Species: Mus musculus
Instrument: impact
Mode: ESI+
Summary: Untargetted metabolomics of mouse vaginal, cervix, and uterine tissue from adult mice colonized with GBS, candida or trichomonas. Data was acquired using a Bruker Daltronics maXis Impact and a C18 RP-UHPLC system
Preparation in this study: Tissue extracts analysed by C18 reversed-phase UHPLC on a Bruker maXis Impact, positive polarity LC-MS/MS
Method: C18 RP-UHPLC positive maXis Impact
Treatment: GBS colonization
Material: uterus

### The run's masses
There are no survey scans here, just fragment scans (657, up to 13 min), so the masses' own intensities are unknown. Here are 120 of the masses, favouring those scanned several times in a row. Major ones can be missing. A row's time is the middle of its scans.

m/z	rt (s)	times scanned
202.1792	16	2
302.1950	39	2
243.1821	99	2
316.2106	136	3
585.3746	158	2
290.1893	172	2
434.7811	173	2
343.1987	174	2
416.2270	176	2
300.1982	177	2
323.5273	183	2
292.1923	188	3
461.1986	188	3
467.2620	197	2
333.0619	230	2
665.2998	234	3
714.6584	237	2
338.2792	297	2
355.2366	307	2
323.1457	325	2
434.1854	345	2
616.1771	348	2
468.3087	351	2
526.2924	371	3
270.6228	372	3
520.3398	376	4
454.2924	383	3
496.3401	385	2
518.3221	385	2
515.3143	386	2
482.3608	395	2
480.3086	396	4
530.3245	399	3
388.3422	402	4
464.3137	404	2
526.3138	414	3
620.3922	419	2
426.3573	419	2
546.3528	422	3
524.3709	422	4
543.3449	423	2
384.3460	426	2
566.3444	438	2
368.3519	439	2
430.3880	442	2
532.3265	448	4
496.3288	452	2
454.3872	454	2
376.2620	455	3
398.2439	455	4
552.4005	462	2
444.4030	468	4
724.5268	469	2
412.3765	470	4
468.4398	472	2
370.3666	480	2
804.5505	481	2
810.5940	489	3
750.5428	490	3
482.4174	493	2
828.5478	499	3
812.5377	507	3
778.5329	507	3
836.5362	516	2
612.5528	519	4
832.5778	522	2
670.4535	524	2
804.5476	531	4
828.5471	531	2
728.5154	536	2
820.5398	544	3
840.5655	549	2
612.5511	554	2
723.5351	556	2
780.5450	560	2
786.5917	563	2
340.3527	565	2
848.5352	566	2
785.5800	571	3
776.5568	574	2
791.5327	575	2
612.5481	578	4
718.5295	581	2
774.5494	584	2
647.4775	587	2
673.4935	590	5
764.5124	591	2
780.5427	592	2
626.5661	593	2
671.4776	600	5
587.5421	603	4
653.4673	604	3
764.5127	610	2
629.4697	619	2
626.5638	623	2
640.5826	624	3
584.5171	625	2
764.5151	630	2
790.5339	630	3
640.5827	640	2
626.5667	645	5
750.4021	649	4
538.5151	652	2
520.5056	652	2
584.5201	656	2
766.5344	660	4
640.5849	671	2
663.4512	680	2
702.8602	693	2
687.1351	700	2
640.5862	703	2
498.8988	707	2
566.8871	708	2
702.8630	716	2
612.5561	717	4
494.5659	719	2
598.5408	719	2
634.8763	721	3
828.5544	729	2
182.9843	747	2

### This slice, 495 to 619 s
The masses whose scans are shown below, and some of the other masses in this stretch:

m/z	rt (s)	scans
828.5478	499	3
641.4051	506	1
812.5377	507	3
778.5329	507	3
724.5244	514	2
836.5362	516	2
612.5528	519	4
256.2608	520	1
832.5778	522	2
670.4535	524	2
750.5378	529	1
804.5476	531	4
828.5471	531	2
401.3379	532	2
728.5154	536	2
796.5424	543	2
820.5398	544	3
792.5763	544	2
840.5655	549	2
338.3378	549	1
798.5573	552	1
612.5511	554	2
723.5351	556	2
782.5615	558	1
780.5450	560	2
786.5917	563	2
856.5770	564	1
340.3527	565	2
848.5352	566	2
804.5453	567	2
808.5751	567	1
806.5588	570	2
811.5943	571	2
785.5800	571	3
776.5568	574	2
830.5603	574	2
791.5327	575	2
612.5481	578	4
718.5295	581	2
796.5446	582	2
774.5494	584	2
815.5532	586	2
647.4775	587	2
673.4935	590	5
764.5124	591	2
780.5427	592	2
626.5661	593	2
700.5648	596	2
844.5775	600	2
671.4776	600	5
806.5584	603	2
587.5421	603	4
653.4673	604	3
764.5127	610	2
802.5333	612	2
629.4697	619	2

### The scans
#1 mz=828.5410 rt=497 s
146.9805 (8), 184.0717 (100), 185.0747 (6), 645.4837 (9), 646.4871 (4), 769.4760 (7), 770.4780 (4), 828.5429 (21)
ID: Ion formula probably C44H79NO11P+. A better scan would help confirm this. (p = 0.59).
Ranked candidates for C44H78NO11P [M+H]+: 25% CCCCCC=CCC1C(=CC2OC2CCCC(=O)OC(COC(=O)CCCCCCCCCCCCCCC)COP(=O)([O-])OCC[N+](C)(C)C)C(=O)CC1O; 4% CCCCCCCCCCCCCCCC(=O)OCC(COP(=O)([O-])OCC[N+](C)(C)C)OC(=O)CCCC=CCC1OC1C=C1C(=O)CC(O)C1CCCCC; 71% not listed

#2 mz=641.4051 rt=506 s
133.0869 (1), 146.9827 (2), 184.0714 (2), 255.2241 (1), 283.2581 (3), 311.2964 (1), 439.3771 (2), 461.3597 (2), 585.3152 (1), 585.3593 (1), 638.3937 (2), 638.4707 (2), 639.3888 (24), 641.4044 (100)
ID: Ion formula probably C36H58NaO8+. A better scan would help confirm this.

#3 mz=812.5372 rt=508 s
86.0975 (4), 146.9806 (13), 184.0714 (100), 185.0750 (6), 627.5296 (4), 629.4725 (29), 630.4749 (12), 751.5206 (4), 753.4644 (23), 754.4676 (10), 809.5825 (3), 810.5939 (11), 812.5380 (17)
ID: Ion formula probably C42H80NNaO10P+. (p = 0.62). Likely class: Glycerophospholipids.
Peak formulas, by exact mass: 86.0975 C5H12N+; 146.9806 C2H5NaO4P+; 751.5206 C41H77NaO8P+; 753.4644 C39H71NaO10P+; 812.5380 precursor

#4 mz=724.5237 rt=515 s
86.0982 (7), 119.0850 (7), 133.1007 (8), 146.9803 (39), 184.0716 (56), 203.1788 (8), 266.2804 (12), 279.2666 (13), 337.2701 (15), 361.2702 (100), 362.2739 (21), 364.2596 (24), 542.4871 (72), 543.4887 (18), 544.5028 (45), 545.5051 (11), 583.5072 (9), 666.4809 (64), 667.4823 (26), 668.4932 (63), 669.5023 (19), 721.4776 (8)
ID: Composition C41H75NO7P+; not identified further.

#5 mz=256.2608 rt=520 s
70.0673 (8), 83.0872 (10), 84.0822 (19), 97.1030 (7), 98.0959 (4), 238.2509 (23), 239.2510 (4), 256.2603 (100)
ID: Losses from the precursor: H2O to 238.2509.

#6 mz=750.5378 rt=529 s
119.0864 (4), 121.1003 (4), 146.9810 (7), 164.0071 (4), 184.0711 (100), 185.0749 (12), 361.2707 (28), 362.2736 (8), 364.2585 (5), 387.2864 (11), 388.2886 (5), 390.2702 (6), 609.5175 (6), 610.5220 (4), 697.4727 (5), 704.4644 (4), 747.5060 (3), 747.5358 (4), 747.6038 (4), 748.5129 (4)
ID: Composition C43H77NO7P+; not identified further.

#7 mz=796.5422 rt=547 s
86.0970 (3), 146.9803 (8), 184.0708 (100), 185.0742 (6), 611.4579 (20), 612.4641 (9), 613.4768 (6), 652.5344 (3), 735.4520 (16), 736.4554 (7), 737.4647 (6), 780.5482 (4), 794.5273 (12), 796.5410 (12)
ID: Ion formula probably C42H80NNaO9P+. (p = 0.64).
Peak formulas, by exact mass: 146.9803 C2H5NaO4P+; 611.4579 C39H64O3P+; 796.5410 precursor

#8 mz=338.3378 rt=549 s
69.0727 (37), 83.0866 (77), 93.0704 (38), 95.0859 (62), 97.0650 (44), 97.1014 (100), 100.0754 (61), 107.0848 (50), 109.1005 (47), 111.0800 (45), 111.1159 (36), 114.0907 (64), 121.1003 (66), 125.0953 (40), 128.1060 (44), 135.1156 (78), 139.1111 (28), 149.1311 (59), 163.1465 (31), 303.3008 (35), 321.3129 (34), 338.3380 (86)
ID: Losses from the precursor: NH3 to 321.3129, H2O + NH3 to 303.3008. By mass alone: 111.1159 C8H15+, 97.1014 C7H13+, 95.0859 C7H11+, 93.0704 C7H9+, 83.0866 C6H11+.

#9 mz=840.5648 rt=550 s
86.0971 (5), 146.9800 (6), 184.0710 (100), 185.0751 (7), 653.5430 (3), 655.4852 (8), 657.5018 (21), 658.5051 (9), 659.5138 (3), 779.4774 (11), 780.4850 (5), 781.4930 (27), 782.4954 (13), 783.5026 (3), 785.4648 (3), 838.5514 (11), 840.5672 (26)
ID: Ion formula probably C44H84NNaO10P+. Another ion of the same compound would help confirm this. (p = 0.56).
Peak formulas, by exact mass: 86.0971 C5H12N+; 781.4930 C41H75NaO10P+; 840.5672 precursor

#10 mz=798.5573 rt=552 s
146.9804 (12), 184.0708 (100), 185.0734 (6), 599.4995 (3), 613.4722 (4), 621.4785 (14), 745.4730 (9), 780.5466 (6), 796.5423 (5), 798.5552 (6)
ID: Ion formula probably C44H81NO9P+. A better scan would help confirm this.

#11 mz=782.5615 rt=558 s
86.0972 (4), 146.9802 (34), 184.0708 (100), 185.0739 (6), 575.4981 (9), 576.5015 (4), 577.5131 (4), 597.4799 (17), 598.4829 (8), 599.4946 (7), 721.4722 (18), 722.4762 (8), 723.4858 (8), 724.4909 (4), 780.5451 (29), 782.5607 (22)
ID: Ion formula probably C44H81NO8P+.

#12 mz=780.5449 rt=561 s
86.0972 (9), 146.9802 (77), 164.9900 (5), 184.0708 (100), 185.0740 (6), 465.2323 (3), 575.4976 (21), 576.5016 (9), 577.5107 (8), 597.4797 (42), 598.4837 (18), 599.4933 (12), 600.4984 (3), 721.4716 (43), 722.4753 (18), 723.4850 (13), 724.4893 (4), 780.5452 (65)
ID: Losses from the precursor: C3H9N to 721.4716. By mass alone: 86.0972 C5H12N+.

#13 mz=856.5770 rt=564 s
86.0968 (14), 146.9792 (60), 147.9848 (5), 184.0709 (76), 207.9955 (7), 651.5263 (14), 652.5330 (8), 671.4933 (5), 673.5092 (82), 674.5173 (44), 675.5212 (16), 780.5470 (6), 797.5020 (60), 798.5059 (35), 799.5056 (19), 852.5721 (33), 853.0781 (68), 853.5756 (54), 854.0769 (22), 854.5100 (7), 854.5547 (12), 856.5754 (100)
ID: Composition C48H84NNaO8P+; not identified further. (p = 0.91). Likely class: Glycerophospholipids. A better scan would help confirm this.
Peak formulas, by exact mass: 86.0968 C5H12N+; 797.5020 C45H75NaO8P+; 798.5059 C44H74NNaO8P+; 856.5754 precursor

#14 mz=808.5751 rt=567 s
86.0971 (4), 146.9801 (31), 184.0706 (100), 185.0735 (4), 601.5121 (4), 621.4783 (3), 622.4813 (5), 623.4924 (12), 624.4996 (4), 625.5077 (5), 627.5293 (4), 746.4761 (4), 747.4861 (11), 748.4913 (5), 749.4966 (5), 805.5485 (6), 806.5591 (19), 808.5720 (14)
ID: Ion formula probably C44H84NNaO8P+. Another ion of the same compound would help confirm this. (p = 0.75).
Peak formulas, by exact mass: 86.0971 C5H12N+; 622.4813 C33H69NO7P+

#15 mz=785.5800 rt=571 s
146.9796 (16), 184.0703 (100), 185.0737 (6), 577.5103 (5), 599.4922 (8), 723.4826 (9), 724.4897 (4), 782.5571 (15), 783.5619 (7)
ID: Ion formula probably C43H82N2O8P+. Another ion of the same compound would help confirm this.

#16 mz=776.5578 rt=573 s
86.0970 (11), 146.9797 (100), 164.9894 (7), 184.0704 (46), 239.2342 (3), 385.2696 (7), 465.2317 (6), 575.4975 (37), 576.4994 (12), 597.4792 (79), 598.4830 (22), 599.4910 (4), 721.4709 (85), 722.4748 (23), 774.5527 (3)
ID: Ion formula probably C45H79NO7P+.

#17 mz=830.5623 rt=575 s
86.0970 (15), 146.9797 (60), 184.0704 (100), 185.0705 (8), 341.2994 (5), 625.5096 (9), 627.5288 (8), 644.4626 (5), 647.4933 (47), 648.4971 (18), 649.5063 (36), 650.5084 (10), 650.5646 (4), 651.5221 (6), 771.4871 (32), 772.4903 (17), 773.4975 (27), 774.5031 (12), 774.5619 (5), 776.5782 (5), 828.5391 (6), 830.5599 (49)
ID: Ion formula probably C46H82NNaO8P+. (p = 0.82). Likely class: Glycerophospholipids. A better scan would help confirm this.
Peak formulas, by exact mass: 86.0970 C5H12N+; 771.4871 C43H73NaO8P+; 772.4903 C42H72NNaO8P+; 830.5599 precursor

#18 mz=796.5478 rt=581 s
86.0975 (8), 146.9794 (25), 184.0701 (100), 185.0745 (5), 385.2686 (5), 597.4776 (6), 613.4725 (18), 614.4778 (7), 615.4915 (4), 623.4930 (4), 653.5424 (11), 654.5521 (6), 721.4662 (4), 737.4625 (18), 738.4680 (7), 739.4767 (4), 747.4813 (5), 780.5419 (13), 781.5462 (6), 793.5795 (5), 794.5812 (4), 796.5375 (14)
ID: Ion formula probably C42H80NNaO9P+. (p = 0.64).
Peak formulas, by exact mass: 86.0975 C5H12N+; 796.5375 precursor

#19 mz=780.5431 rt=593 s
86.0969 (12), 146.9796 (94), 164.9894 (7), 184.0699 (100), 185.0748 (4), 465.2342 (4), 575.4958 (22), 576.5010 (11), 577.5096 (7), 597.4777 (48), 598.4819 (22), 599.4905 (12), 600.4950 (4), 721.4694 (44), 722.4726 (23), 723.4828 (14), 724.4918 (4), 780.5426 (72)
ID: Losses from the precursor: C3H9N to 721.4694. By mass alone: 86.0969 C5H12N+.

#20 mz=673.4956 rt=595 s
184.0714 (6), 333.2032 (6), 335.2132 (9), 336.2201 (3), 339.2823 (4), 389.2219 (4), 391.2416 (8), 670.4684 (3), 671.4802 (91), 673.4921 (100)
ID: Tentative formulas, best first: C41H70O5P+ 0.09.

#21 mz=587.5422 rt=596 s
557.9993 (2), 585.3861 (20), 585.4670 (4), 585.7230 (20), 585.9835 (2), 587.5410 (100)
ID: Reads as inorganic or metal-containing ion. A better scan would help confirm this. (p = 0.56)

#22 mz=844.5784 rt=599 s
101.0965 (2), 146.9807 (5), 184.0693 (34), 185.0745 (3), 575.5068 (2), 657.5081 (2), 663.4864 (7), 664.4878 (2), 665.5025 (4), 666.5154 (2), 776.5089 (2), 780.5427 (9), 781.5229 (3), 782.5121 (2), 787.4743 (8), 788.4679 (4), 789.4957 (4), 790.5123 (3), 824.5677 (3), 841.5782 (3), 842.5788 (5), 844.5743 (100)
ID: Ion formula probably C47H84NNaO8P+. A better scan would help confirm this. (p = 0.72).
Peak formulas, by exact mass: 101.0965 C6H13O+; 146.9807 C2H5NaO4P+; 844.5743 precursor

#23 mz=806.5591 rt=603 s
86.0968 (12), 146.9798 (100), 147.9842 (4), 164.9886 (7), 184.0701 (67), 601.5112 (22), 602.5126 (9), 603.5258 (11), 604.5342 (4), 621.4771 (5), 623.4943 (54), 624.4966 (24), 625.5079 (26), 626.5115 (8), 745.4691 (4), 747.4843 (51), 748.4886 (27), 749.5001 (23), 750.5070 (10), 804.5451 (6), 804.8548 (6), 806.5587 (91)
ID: Losses from the precursor: C3H9N to 747.4843. By mass alone: 86.0968 C5H12N+.

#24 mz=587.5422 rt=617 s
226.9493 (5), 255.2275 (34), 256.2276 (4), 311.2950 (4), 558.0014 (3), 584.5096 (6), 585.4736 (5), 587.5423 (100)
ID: Reads as inorganic or metal-containing ion. A better scan would help confirm this. (p = 0.61)

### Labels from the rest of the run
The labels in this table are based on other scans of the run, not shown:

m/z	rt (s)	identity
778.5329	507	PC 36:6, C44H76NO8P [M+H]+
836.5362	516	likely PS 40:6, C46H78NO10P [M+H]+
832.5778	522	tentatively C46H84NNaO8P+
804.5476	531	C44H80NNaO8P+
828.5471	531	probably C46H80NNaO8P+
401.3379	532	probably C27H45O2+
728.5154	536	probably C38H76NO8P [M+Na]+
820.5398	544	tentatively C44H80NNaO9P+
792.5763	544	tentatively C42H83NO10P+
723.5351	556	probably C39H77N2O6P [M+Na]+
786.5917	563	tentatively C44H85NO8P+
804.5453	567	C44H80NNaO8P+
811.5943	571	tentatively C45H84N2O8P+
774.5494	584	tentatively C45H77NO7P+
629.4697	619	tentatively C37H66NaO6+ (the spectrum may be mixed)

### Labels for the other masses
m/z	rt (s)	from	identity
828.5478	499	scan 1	tentatively C44H79NO11P+
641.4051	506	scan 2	tentatively C36H58NaO8+
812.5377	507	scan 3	tentatively C42H80NNaO10P+
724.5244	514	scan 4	probably C41H75NO7P+
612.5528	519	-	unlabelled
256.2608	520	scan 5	unlabelled
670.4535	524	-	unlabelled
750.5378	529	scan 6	probably C43H77NO7P+
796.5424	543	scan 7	tentatively C42H80NNaO9P+
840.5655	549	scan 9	tentatively C44H84NNaO10P+
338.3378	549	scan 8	unlabelled
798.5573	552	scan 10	tentatively C44H81NO9P+
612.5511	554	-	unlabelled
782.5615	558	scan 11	tentatively C44H81NO8P+
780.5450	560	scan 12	unlabelled
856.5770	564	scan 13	probably C48H84NNaO8P+
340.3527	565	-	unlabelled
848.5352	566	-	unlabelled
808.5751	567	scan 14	tentatively C44H84NNaO8P+
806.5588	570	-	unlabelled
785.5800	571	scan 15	tentatively C43H82N2O8P+
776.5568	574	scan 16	tentatively C45H79NO7P+
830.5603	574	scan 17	tentatively C46H82NNaO8P+
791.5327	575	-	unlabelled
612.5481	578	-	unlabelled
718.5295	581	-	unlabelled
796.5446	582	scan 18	tentatively C42H80NNaO9P+
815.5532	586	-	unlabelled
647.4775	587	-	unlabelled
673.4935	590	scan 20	unlabelled
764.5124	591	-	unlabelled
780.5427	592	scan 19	unlabelled
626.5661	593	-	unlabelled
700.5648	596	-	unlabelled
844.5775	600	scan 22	tentatively C47H84NNaO8P+
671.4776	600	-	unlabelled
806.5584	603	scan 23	unlabelled
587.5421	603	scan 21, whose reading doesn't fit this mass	unlabelled
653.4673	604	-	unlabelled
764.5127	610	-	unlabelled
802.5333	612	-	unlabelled